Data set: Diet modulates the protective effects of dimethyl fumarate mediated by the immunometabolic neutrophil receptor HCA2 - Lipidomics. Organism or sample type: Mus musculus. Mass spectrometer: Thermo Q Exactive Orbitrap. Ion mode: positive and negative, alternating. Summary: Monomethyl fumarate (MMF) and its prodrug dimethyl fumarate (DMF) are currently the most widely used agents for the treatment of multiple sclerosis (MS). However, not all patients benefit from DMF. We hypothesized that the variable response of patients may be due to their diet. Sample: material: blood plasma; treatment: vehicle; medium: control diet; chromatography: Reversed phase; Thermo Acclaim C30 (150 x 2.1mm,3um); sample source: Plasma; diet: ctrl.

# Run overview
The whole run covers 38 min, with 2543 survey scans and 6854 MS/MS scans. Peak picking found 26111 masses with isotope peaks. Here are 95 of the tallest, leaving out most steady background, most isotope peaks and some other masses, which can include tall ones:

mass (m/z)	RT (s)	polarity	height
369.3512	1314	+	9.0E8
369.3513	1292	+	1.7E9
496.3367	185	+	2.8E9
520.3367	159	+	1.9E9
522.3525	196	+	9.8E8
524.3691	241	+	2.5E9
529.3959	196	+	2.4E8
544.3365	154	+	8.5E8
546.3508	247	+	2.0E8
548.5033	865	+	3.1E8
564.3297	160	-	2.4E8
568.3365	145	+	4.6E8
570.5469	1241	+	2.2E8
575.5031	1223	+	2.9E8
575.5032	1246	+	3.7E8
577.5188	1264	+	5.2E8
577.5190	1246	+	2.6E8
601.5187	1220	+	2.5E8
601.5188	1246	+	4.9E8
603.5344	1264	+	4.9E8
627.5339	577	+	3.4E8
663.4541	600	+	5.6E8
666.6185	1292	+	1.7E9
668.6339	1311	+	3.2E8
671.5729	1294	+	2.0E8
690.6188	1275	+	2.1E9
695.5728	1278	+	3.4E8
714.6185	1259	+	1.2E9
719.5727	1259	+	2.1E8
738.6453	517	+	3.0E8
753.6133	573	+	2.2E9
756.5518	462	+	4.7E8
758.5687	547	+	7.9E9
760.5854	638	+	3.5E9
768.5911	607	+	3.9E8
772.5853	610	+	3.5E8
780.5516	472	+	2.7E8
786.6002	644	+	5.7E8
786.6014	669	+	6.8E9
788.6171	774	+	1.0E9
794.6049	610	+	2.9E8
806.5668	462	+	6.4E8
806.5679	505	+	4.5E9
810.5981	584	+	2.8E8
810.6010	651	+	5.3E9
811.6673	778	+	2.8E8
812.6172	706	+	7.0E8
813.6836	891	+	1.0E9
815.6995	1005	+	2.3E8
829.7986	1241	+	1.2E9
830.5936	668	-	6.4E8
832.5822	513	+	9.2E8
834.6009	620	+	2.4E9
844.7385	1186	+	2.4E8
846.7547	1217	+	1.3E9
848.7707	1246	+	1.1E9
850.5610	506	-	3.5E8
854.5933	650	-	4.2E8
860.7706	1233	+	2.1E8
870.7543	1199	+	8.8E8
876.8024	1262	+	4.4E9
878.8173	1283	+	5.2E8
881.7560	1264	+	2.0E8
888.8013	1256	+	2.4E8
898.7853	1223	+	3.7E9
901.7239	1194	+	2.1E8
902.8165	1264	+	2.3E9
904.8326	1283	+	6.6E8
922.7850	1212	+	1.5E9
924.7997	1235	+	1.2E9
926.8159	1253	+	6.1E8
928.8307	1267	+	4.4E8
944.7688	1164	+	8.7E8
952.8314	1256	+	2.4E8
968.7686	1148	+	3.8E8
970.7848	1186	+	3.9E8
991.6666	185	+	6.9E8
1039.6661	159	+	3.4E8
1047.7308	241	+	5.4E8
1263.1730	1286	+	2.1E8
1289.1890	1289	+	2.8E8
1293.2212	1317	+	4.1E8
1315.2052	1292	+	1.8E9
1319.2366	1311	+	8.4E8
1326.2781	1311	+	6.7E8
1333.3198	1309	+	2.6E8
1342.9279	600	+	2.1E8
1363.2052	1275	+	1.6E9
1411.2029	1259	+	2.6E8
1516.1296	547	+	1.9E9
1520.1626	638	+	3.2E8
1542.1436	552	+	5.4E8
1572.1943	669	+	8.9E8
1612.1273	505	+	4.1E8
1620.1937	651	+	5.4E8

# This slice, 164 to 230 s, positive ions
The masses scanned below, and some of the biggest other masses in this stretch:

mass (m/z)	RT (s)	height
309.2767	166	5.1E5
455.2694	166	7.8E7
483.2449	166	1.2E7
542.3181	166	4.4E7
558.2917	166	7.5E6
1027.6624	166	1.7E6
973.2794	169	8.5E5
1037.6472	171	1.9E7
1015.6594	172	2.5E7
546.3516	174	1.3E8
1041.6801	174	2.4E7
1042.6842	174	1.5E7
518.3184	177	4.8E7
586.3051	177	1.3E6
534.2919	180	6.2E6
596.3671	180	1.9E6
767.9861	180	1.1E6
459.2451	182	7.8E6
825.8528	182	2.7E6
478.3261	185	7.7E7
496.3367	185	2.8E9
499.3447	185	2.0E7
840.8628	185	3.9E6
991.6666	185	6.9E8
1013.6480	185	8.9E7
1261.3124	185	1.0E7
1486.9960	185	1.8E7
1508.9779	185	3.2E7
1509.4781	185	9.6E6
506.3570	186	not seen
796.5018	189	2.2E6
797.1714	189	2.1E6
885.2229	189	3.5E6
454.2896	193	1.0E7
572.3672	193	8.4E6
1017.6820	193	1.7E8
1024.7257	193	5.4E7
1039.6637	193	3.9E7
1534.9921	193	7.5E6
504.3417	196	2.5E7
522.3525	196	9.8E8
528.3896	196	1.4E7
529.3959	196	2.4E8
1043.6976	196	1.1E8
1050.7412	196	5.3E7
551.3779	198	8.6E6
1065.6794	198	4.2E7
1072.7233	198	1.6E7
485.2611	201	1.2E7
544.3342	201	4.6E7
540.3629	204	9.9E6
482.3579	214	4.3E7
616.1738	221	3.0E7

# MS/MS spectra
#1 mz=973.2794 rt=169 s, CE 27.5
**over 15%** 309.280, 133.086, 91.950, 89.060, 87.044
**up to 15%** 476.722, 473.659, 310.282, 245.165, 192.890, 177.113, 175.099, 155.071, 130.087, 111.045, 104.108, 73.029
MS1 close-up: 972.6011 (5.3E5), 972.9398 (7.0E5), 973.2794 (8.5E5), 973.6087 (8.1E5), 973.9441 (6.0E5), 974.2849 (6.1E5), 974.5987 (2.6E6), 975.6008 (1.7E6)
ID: By mass alone: 130.087 C6H12NO2+, 89.060 C4H9O2+, 87.044 C4H7O2+, 73.029 C3H5O2+. Often a marker: 89.060 (polyethylene glycol unit); isomers are possible. Formula: undetermined. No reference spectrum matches. The spectrum may be mixed.

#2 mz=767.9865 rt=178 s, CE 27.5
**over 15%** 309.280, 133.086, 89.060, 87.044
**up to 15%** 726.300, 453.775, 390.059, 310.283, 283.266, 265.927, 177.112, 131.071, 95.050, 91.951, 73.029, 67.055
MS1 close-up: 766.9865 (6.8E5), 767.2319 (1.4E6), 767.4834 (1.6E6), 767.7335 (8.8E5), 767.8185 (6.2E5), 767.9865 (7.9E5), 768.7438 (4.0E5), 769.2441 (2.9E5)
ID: By mass alone: 89.060 C4H9O2+, 87.044 C4H7O2+. Often a marker: 89.060 (polyethylene glycol unit); isomers are possible. Formula: undetermined. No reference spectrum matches. The spectrum may be mixed.

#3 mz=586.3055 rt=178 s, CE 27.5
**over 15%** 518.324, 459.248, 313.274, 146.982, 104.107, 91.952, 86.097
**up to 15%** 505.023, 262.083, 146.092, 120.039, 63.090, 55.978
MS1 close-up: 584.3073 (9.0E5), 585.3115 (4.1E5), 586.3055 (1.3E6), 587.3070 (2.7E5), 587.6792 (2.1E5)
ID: By mass alone: 146.092 C5H12N3O2+, 104.107 C5H14NO+, 86.097 C5H12N+. Often a marker: 104.107 (choline), 86.097 (leucine or isoleucine immonium); isomers are possible. Formula: undetermined. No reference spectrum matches.

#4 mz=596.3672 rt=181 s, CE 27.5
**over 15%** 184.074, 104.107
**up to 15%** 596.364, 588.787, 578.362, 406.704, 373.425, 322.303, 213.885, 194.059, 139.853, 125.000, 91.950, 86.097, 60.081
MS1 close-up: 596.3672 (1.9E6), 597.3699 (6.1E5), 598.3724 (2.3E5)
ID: A weak lead: LPC 24:6, C32H54NO7P, [M+H]+. (p = 0.58).
Fragment ions:
- 86.097 C5H12N+
- 104.107 C5H14NO+
- 184.074 C5H15NO4P+
- 578.362 C32H53NO6P+ loss of H2O

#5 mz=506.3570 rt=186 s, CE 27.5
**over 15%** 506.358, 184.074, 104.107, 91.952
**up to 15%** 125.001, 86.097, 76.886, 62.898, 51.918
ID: By mass alone: 104.107 C5H14NO+, 86.097 C5H12N+. Often a marker: 104.107 (choline); isomers are possible. Candidate ion formulas, none certain: C26H53NO6P+, score 0.12. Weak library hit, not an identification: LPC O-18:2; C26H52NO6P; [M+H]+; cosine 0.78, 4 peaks.

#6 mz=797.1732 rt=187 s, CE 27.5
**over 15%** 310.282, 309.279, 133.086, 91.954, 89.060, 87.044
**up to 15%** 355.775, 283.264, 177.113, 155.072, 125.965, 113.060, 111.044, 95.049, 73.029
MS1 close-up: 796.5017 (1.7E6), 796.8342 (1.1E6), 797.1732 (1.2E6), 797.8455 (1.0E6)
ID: By mass alone: 89.060 C4H9O2+, 87.044 C4H7O2+, 73.029 C3H5O2+. Often a marker: 89.060 (polyethylene glycol unit); isomers are possible. Formula: undetermined. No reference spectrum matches.

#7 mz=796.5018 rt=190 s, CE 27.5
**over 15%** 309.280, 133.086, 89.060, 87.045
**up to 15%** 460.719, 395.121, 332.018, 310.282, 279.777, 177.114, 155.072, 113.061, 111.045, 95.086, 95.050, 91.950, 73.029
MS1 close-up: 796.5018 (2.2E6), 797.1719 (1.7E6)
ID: By mass alone: 111.045 C6H7O2+, 95.086 C7H11+, 89.060 C4H9O2+, 87.045 C4H7O2+, 73.029 C3H5O2+. Often a marker: 89.060 (polyethylene glycol unit); isomers are possible. Formula: undetermined. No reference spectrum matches.

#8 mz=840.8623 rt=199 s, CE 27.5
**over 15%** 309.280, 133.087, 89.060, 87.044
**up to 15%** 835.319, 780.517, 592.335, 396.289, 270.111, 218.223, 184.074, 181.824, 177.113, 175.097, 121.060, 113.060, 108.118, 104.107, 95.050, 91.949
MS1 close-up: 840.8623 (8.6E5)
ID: By mass alone: 104.107 C5H14NO+, 89.060 C4H9O2+, 87.044 C4H7O2+. Often a marker: 89.060 (polyethylene glycol unit); isomers are possible. Formula: undetermined. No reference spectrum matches.

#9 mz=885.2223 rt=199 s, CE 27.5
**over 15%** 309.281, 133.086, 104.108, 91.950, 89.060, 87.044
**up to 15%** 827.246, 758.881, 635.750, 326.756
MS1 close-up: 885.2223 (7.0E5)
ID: By mass alone: 104.108 C5H14NO+, 89.060 C4H9O2+, 87.044 C4H7O2+. Often a marker: 104.108 (choline), 89.060 (polyethylene glycol unit); isomers are possible. Formula: undetermined. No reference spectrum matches.

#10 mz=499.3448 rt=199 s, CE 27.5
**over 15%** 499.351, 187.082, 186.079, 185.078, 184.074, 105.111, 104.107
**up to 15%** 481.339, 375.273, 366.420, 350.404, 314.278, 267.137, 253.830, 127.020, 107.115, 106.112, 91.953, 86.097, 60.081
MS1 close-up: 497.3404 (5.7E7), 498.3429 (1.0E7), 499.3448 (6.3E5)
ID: Precursor loses H2O to 481.339. By mass alone: 104.107 C5H14NO+, 86.097 C5H12N+. Often a marker: 104.107 (choline); isomers are possible. Formula: undetermined. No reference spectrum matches.

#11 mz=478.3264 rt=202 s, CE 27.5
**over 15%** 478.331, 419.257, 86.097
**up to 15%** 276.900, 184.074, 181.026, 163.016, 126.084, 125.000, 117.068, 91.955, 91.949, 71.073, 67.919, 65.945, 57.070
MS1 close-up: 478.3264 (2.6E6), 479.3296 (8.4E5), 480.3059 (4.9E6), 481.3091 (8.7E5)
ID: Probably LPC 16:0, C24H50NO7P, as [M+H-H2O]+. (p = 0.79).
Fragment ions:
- 86.097 C5H12N+
- 125.000 C2H6O4P+
- 163.016 C5H8O4P+
- 181.026 C5H10O5P+
- 184.074 C5H15NO4P+
- 419.257 C21H40O6P+ loss of C3H9N
- 478.331 C24H49NO6P+ (precursor)

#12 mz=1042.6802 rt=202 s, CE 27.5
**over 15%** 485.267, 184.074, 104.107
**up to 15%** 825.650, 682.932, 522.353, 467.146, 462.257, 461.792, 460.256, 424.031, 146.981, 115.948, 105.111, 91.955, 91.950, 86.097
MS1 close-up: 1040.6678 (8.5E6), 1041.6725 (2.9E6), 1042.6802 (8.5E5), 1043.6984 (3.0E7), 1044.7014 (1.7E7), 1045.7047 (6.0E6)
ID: By mass alone: 104.107 C5H14NO+, 86.097 C5H12N+. Often a marker: 104.107 (choline); isomers are possible. Formula: undetermined. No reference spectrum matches.

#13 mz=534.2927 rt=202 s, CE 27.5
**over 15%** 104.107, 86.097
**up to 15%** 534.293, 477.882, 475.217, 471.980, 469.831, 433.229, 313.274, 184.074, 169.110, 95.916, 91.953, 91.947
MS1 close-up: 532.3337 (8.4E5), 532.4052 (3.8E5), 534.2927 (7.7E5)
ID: Probably LPC 16:0, C24H50NO7P, as [M+K]+. (p = 0.80).
Fragment ions:
- 86.097 C5H12N+
- 104.107 C5H14NO+
- 433.229 C23H39KO3P+
- 534.293 C24H50KNO7P+ (precursor)

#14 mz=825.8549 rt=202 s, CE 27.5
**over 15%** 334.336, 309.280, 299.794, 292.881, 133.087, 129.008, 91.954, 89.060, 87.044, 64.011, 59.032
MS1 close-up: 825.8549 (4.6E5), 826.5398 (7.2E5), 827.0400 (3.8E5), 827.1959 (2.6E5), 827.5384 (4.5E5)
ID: By mass alone: 89.060 C4H9O2+, 87.044 C4H7O2+. Often a marker: 89.060 (polyethylene glycol unit); isomers are possible. Formula: undetermined. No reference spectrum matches.

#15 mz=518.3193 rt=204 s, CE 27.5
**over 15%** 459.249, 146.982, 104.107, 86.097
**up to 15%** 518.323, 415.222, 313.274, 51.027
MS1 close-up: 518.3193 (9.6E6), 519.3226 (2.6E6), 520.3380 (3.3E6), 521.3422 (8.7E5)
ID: Comes out with scan 13, and together they fit one molecule, C24H50NO7P, as [M+K]+ there and [M+Na]+ here. LPC 16:0, C24H50NO7P, [M+Na]+ (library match). Class: lysophosphatidylcholine.
Fragment ions:
- 86.097 C5H12N+
- 104.107 C5H14NO+
- 146.982 C2H5NaO4P+
- 313.274 C19H37O3+
- 415.222 C19H37NaO6P+
- 459.249 C21H41NaO7P+ loss of C3H9N
- 518.323 C24H50NNaO7P+ (precursor)

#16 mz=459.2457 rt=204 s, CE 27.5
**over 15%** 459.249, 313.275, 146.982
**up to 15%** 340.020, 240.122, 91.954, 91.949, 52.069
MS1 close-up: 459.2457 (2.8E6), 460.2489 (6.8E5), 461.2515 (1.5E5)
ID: Ion formula probably C21H41NaO7P+. This ion alone may not settle the call. (p = 0.51).
Fragment ions:
- 146.982 C2H5NaO4P+
- 313.275 C19H37O3+
- 459.249 C21H41NaO7P+ (precursor)

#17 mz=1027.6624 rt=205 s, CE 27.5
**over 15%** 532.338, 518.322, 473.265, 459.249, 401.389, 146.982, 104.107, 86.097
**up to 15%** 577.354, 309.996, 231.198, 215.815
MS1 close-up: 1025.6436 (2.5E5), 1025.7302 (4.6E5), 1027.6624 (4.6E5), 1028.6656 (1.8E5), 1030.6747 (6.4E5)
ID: By mass alone: 104.107 C5H14NO+, 86.097 C5H12N+. Often a marker: 104.107 (choline), 86.097 (leucine or isoleucine immonium); isomers are possible. Formula: undetermined. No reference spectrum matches.

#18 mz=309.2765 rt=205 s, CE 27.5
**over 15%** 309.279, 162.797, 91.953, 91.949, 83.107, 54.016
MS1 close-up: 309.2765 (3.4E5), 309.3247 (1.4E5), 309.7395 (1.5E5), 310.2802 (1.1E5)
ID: Ion formula C20H37O2+; adduct and structure open. A better scan would help confirm this.

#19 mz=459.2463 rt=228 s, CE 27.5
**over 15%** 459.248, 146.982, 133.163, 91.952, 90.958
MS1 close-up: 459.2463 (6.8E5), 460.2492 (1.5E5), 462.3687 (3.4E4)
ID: Ion formula probably C21H41NaO7P+.

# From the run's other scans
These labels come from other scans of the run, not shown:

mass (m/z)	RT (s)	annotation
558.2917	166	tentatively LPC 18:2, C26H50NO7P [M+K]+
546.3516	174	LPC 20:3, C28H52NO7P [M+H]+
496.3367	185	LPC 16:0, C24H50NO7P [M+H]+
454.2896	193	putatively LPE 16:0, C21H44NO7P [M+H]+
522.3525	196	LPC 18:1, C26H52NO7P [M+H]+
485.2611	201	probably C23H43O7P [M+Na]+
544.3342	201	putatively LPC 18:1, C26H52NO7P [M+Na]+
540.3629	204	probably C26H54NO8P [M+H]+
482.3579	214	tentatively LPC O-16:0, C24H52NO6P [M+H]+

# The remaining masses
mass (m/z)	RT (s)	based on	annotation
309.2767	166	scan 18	probably C20H37O2+
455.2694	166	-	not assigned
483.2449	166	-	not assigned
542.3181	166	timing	probably [M+Na]+ of the molecule that gives 558.2917 (tentatively LPC 18:2)
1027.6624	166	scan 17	not assigned
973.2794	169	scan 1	not assigned
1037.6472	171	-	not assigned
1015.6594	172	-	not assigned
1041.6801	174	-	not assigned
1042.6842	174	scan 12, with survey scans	probably an isotope peak of 1041.6801
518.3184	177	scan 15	putatively LPC 16:0, C24H50NO7P [M+Na]+
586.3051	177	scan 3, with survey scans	probably an isotope peak of 584.3071
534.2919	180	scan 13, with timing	probably [M+K]+ of the molecule that gives 518.3184 (putatively LPC 16:0)
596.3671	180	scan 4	tentatively LPC 24:6, C32H54NO7P [M+H]+
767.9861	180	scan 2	not assigned
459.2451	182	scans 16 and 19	tentatively C21H41NaO7P+
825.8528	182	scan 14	not assigned
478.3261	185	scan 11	likely LPC 16:0, C24H50NO7P [M+H-H2O]+
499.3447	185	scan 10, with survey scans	probably an isotope peak of 496.3367
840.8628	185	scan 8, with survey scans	probably an isotope peak of 840.5289
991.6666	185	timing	probably [2M+H]+ of the molecule that gives 496.3367 (LPC 16:0)
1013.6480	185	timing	probably [2M+Na]+ of the molecule that gives 496.3367 (LPC 16:0)
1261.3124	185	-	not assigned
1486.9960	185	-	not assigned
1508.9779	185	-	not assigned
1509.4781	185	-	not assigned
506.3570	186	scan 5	not assigned
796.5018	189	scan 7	not assigned
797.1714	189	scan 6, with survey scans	probably an isotope peak of 796.8348
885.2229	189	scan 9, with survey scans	probably an isotope peak of 884.5544
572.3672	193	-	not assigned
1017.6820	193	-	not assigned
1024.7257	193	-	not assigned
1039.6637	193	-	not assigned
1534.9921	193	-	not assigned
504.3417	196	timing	probably [M+H-H2O]+ of the molecule that gives 522.3525 (LPC 18:1)
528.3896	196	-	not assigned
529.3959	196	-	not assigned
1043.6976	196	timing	probably [2M+H]+ of the molecule that gives 522.3525 (LPC 18:1)
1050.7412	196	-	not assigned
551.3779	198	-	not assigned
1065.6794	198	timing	probably [2M+Na]+ of the molecule that gives 522.3525 (LPC 18:1)
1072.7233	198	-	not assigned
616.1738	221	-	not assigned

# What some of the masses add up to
- At 166 s, 2 masses probably come from one molecule, tentatively LPC 18:2 (C26H50NO7P): 558.2917 [M+K]+ and 542.3181 [M+Na]+.
- At 177 s, 2 masses probably come from one molecule, putatively LPC 16:0 (C24H50NO7P): 518.3184 [M+Na]+ and 534.2919 [M+K]+.
- At 185 s, 3 masses probably come from one molecule, LPC 16:0 (C24H50NO7P): 496.3367 [M+H]+, 991.6666 [2M+H]+ and 1013.6480 [2M+Na]+.
- At 196 s, 4 masses probably come from one molecule, LPC 18:1 (C26H52NO7P): 522.3525 [M+H]+, 504.3417 [M+H-H2O]+, 1043.6976 [2M+H]+ and 1065.6794 [2M+Na]+.